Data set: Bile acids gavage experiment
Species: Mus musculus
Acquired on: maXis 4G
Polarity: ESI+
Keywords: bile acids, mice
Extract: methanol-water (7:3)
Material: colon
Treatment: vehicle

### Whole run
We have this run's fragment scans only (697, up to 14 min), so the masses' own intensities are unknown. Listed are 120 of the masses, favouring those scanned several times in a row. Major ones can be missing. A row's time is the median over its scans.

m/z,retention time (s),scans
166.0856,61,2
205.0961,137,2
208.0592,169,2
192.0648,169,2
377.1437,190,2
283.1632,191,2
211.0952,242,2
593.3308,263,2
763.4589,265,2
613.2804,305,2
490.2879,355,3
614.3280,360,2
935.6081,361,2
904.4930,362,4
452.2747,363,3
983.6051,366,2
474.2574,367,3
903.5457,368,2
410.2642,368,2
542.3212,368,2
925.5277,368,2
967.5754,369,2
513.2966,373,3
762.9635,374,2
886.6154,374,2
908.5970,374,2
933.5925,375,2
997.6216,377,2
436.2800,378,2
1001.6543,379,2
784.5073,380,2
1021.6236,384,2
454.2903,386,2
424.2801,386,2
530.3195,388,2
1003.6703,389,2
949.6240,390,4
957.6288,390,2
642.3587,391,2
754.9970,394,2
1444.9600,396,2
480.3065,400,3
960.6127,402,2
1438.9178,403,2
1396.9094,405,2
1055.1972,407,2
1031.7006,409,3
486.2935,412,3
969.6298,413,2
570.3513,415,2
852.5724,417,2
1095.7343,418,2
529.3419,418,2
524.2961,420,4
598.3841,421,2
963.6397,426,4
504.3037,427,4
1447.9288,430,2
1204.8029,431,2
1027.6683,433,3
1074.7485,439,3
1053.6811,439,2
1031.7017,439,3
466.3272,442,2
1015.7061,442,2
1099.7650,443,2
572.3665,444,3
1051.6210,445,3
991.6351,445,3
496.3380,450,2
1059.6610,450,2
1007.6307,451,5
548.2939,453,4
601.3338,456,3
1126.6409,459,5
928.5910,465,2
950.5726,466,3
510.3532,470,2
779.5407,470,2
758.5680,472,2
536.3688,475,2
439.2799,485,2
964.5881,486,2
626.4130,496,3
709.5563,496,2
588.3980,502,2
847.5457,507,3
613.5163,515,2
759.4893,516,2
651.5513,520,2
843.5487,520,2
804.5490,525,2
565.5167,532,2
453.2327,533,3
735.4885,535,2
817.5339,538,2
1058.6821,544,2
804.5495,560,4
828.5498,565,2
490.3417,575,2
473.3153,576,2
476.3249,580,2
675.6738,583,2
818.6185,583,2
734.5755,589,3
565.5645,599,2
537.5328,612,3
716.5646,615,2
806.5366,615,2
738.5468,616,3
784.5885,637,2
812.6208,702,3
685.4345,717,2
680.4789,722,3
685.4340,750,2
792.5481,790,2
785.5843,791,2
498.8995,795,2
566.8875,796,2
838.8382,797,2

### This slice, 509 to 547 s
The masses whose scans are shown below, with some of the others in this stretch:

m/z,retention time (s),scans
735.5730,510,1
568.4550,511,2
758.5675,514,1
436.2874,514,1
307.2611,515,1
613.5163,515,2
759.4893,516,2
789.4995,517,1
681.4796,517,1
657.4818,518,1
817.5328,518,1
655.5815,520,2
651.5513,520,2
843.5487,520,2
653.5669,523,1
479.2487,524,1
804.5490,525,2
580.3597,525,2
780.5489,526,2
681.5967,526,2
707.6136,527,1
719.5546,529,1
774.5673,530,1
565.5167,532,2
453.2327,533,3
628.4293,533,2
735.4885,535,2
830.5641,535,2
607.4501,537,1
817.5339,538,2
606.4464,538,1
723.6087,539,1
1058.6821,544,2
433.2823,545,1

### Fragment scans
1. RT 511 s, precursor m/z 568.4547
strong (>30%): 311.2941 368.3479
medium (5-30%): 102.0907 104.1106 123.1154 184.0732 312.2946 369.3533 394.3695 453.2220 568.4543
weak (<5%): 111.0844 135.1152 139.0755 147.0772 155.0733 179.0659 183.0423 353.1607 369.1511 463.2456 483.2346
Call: Ion formula C33H62NO6+; adduct and structure open. This scan alone may not settle the call.

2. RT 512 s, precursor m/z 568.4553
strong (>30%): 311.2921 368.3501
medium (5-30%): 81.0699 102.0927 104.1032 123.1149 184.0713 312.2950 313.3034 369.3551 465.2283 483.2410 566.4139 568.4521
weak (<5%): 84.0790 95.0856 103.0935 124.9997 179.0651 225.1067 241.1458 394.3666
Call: Best ion formula, uncertain: C33H62NO6+. This scan alone may not settle the call.

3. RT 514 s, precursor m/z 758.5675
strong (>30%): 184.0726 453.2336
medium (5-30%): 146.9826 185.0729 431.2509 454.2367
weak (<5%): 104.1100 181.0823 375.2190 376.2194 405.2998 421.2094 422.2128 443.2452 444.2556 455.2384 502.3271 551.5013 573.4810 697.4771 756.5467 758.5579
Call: Ion C42H81NO8P+, likely [M+H]+ of C42H80NO8P; structure open. Class: Glycerophospholipids.

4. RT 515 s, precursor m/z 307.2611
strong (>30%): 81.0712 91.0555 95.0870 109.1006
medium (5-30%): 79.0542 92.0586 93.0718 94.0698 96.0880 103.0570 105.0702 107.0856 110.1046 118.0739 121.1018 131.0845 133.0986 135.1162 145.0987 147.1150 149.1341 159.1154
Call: Ion formula C20H35O2+; adduct and structure open. This scan alone may not settle the call.

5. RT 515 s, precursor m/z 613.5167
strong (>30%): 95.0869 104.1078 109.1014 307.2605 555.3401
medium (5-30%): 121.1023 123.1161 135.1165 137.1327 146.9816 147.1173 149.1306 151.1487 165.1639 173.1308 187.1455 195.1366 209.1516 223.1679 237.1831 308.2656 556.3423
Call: Best ion formula, uncertain: C40H69O4+. Another ion of the same compound would help confirm this.

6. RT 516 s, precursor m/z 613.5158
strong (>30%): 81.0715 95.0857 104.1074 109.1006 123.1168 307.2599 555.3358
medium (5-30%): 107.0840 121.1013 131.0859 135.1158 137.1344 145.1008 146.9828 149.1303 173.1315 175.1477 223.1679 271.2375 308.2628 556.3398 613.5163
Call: Ion formula C40H69O4+; adduct and structure open.

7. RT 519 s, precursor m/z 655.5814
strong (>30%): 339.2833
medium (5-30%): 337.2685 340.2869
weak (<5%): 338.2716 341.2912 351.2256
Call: Best ion formula, uncertain: C38H80NaO6+. This scan alone may not settle the call. Some main peaks are unassigned, so the spectrum may be mixed.

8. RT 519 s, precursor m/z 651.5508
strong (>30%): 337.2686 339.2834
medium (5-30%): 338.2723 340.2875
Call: Best ion formula, uncertain: C38H76NaO6+. Another ion of the same compound would help confirm this. Some main peaks are unassigned, so the spectrum may be mixed.

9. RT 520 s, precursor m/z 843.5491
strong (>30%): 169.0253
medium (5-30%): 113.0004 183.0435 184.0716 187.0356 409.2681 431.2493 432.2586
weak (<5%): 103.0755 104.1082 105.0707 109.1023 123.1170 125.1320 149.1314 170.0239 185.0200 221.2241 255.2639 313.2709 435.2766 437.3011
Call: Best ion formula, uncertain: C40H86NaO12P2+. Another ion of the same compound would help confirm this.
Peaks:
- 183.0435 C12H7O2+

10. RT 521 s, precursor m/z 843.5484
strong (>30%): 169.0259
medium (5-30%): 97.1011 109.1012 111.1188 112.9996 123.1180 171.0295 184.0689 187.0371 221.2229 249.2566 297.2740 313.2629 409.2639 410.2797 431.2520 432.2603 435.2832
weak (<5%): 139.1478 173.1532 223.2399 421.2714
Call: Best ion formula, uncertain: C40H86NaO12P2+. Another ion of the same compound would help confirm this.
Peaks:
- 97.1011 C7H13+
- 109.1012 C8H13+
- 173.1532 C10H21O2+
- 249.2566 C18H33+
- 435.2832 C20H45NaO6P+

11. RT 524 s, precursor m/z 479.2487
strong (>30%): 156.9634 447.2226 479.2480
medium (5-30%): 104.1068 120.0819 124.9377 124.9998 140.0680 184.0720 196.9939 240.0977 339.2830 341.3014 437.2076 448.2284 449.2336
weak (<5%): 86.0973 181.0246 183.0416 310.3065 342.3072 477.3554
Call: Precursor loses CH4O to 447.2226. Low-mass fragments fit 104.1068 C5H14NO+. Commonly read as 104.1068 (choline), though other structures fit. Formula: undetermined. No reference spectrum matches.

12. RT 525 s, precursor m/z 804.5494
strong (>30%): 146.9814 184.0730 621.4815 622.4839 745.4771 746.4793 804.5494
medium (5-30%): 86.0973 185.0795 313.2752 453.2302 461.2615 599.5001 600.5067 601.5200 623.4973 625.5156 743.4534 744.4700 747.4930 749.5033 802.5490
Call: Ion C44H80NNaO8P+, likely [M+Na]+ of C44H80NO8P; structure open.
Peaks:
- 86.0973 C5H12N+
- 146.9814 C2H5NaO4P+
- 313.2752 C19H37O3+
- 461.2615 C21H43NaO7P+
- 600.5067 C33H72NNaO4P+
- 601.5200 C39H69O4+
- 745.4771 C41H71NaO8P+ loss of C3H9N
- 747.4930 C41H73NaO8P+ loss of C3H7N
- 804.5494 C44H80NNaO8P+ precursor

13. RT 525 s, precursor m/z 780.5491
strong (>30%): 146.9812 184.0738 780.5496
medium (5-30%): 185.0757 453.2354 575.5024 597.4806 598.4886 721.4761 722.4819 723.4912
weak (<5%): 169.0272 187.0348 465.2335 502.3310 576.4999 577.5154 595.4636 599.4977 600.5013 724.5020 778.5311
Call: Best ion formula, uncertain: C42H80NNaO8P+.
Peaks:
- 146.9812 C2H5NaO4P+
- 453.2354 C22H39NaO6P+
- 502.3310 C26H49NO6P+
- 721.4761 C39H71NaO8P+ loss of C3H9N
- 723.4912 C39H73NaO8P+ loss of C3H7N
- 780.5496 C42H80NNaO8P+ precursor

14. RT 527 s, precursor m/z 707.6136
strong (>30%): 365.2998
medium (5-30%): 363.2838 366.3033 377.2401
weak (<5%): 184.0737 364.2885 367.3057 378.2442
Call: Ion formula C42H84NaO6+; adduct and structure open. This scan alone may not settle the call.

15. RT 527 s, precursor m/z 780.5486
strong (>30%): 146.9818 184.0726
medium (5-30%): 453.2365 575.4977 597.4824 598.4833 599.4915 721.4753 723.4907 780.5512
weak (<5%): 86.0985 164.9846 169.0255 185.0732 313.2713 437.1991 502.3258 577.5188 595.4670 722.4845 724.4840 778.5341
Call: Best ion formula, uncertain: C42H80NNaO8P+.
Peaks:
- 146.9818 C2H5NaO4P+
- 453.2365 C22H39NaO6P+
- 721.4753 C39H71NaO8P+ loss of C3H9N
- 723.4907 C39H73NaO8P+ loss of C3H7N
- 780.5512 C42H80NNaO8P+ precursor

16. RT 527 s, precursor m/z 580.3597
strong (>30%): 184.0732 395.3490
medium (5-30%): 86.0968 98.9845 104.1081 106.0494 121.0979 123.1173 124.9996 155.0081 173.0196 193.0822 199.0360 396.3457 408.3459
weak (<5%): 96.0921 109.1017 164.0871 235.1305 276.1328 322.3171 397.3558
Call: A weak lead: LPS 22:1, C28H54NO9P, [M+H]+.
Peaks:
- 86.0968 C5H12N+
- 98.9845 H4O4P+
- 106.0494 C3H8NO3+
- 109.1017 C8H13+
- 123.1173 C9H15+
- 124.9996 C2H6O4P+
- 199.0360 C5H12O6P+
- 396.3457 C24H46NO3+
- 408.3459 C25H46NO3+

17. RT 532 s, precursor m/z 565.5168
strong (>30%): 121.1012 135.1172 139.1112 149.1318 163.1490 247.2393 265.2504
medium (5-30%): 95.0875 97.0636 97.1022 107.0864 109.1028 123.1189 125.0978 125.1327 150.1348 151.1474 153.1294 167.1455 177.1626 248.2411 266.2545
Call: Best ion formula, uncertain: C36H69O4+. This scan alone may not settle the call.

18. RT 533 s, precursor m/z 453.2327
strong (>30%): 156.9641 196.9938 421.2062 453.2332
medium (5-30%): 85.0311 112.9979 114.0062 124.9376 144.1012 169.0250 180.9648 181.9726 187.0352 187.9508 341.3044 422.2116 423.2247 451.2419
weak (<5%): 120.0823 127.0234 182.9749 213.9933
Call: Precursor loses CH2O to 423.2247, CH4O to 421.2062. Formula: undetermined. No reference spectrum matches.

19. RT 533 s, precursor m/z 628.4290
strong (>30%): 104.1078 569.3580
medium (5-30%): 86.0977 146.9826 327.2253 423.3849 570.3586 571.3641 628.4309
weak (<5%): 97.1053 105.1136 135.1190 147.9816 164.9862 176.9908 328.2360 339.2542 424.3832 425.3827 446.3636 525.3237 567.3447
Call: A weak lead: LPC 24:1, C32H64NO7P, [M+Na]+. This scan alone may not settle the call.
Peaks:
- 104.1078 C5H14NO+
- 146.9826 C2H5NaO4P+
- 569.3580 C29H55NaO7P+ loss of C3H9N
- 628.4309 C32H64NNaO7P+ precursor

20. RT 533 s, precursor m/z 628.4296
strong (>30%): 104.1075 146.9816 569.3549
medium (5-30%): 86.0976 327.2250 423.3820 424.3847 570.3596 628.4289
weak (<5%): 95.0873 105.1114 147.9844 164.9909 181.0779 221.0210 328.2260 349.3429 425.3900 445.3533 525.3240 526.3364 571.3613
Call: Lipid LPC 24:1 (C32H64NO7P, [M+Na]+); chains and positions are not fixed.
Peaks:
- 104.1075 C5H14NO+
- 146.9816 C2H5NaO4P+
- 569.3549 C29H55NaO7P+ loss of C3H9N
- 628.4289 C32H64NNaO7P+ precursor

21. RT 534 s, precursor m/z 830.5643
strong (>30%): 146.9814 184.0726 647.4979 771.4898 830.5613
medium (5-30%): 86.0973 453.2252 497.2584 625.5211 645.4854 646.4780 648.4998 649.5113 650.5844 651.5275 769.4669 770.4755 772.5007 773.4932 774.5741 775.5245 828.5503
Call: Probably PC 38:5, C46H82NO8P, as [M+Na]+.
Peaks:
- 86.0973 C5H12N+
- 146.9814 C2H5NaO4P+
- 771.4898 C43H73NaO8P+ loss of C3H9N
- 772.5007 C43H74NaO8P+•
- 774.5741 C44H82NNaO6P+ loss of C2O2
- 830.5613 C46H82NNaO8P+ precursor

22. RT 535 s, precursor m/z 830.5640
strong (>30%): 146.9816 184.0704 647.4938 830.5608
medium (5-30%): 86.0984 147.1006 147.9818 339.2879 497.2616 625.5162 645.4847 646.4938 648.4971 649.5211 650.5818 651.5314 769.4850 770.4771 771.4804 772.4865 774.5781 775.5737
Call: Best ion formula, uncertain: C46H82NNaO8P+.
Peaks:
- 146.9816 C2H5NaO4P+
- 147.1006 C7H15O3+
- 497.2616 C24H43NaO7P+
- 649.5211 C43H69O4+
- 772.4865 C42H72NNaO8P+ loss of C4H10
- 830.5608 C46H82NNaO8P+ precursor

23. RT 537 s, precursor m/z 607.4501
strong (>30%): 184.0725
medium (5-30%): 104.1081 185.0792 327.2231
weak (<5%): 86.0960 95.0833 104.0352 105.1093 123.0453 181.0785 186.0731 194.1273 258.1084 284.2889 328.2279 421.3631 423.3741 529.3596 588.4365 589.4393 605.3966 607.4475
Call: Probably PC O-24:1, C32H64NO7P, as [M+H]+. The selected precursor is its M+1 isotope peak.

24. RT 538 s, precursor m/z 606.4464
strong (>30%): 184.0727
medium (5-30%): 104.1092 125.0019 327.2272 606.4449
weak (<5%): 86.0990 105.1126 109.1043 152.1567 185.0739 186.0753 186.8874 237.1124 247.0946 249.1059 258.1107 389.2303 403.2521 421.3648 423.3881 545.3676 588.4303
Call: Comes out with scan 20, and the two masses fit one molecule, C32H64NO7P, as [M+Na]+ there and [M+H]+ here. So this ion is probably C32H65NO7P+.
Peaks:
- 258.1107 C8H21NO6P+
- 606.4449 C32H65NO7P+ precursor

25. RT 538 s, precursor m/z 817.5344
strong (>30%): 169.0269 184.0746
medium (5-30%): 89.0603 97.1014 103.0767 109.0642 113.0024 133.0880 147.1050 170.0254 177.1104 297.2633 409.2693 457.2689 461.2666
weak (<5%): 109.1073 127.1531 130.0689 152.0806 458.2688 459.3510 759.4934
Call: Low-mass fragments fit 97.1014 C7H13+, 89.0603 C4H9O2+. Formula: undetermined. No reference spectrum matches.

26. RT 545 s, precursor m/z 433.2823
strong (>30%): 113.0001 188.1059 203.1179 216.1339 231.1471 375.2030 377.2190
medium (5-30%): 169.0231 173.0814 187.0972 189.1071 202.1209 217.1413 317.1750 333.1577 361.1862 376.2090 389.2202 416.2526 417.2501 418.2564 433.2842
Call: Ion formula C28H37N2O2+; adduct and structure open. This scan alone may not settle the call.

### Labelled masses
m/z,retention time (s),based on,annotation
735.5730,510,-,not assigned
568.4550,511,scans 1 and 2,probably C33H62NO6+
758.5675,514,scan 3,probably C42H80NO8P [M+H]+
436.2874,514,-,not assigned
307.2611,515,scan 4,probably C20H35O2+
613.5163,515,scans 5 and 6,tentatively C40H69O4+
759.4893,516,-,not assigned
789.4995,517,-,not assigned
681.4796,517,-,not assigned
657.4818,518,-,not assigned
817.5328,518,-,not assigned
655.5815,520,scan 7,tentatively C38H80NaO6+ (the spectrum may be mixed)
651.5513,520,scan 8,tentatively C38H76NaO6+ (the spectrum may be mixed)
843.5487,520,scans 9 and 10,tentatively C40H86NaO12P2+
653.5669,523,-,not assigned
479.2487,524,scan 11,not assigned
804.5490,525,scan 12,probably C44H80NO8P [M+Na]+
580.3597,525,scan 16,"tentatively LPS 22:1, C28H54NO9P [M+H]+"
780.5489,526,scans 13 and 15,tentatively C42H80NNaO8P+
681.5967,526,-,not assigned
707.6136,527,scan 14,probably C42H84NaO6+
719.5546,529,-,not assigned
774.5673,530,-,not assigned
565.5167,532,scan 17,tentatively C36H69O4+
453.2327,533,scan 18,not assigned
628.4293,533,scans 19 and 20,"LPC 24:1, C32H64NO7P [M+Na]+"
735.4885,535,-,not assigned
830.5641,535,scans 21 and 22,"likely PC 38:5, C46H82NO8P [M+Na]+"
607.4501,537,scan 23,perhaps an isotope peak of C32H65NO7P+
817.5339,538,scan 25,not assigned
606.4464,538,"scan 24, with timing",probably [M+H]+ of the molecule that gives 628.4293 (LPC 24:1)
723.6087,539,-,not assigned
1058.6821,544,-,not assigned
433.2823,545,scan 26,probably C28H37N2O2+

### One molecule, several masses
- At 533 s, 2 masses probably come from one molecule, LPC 24:1 (C32H64NO7P): 628.4293 [M+Na]+ and 606.4464 [M+H]+.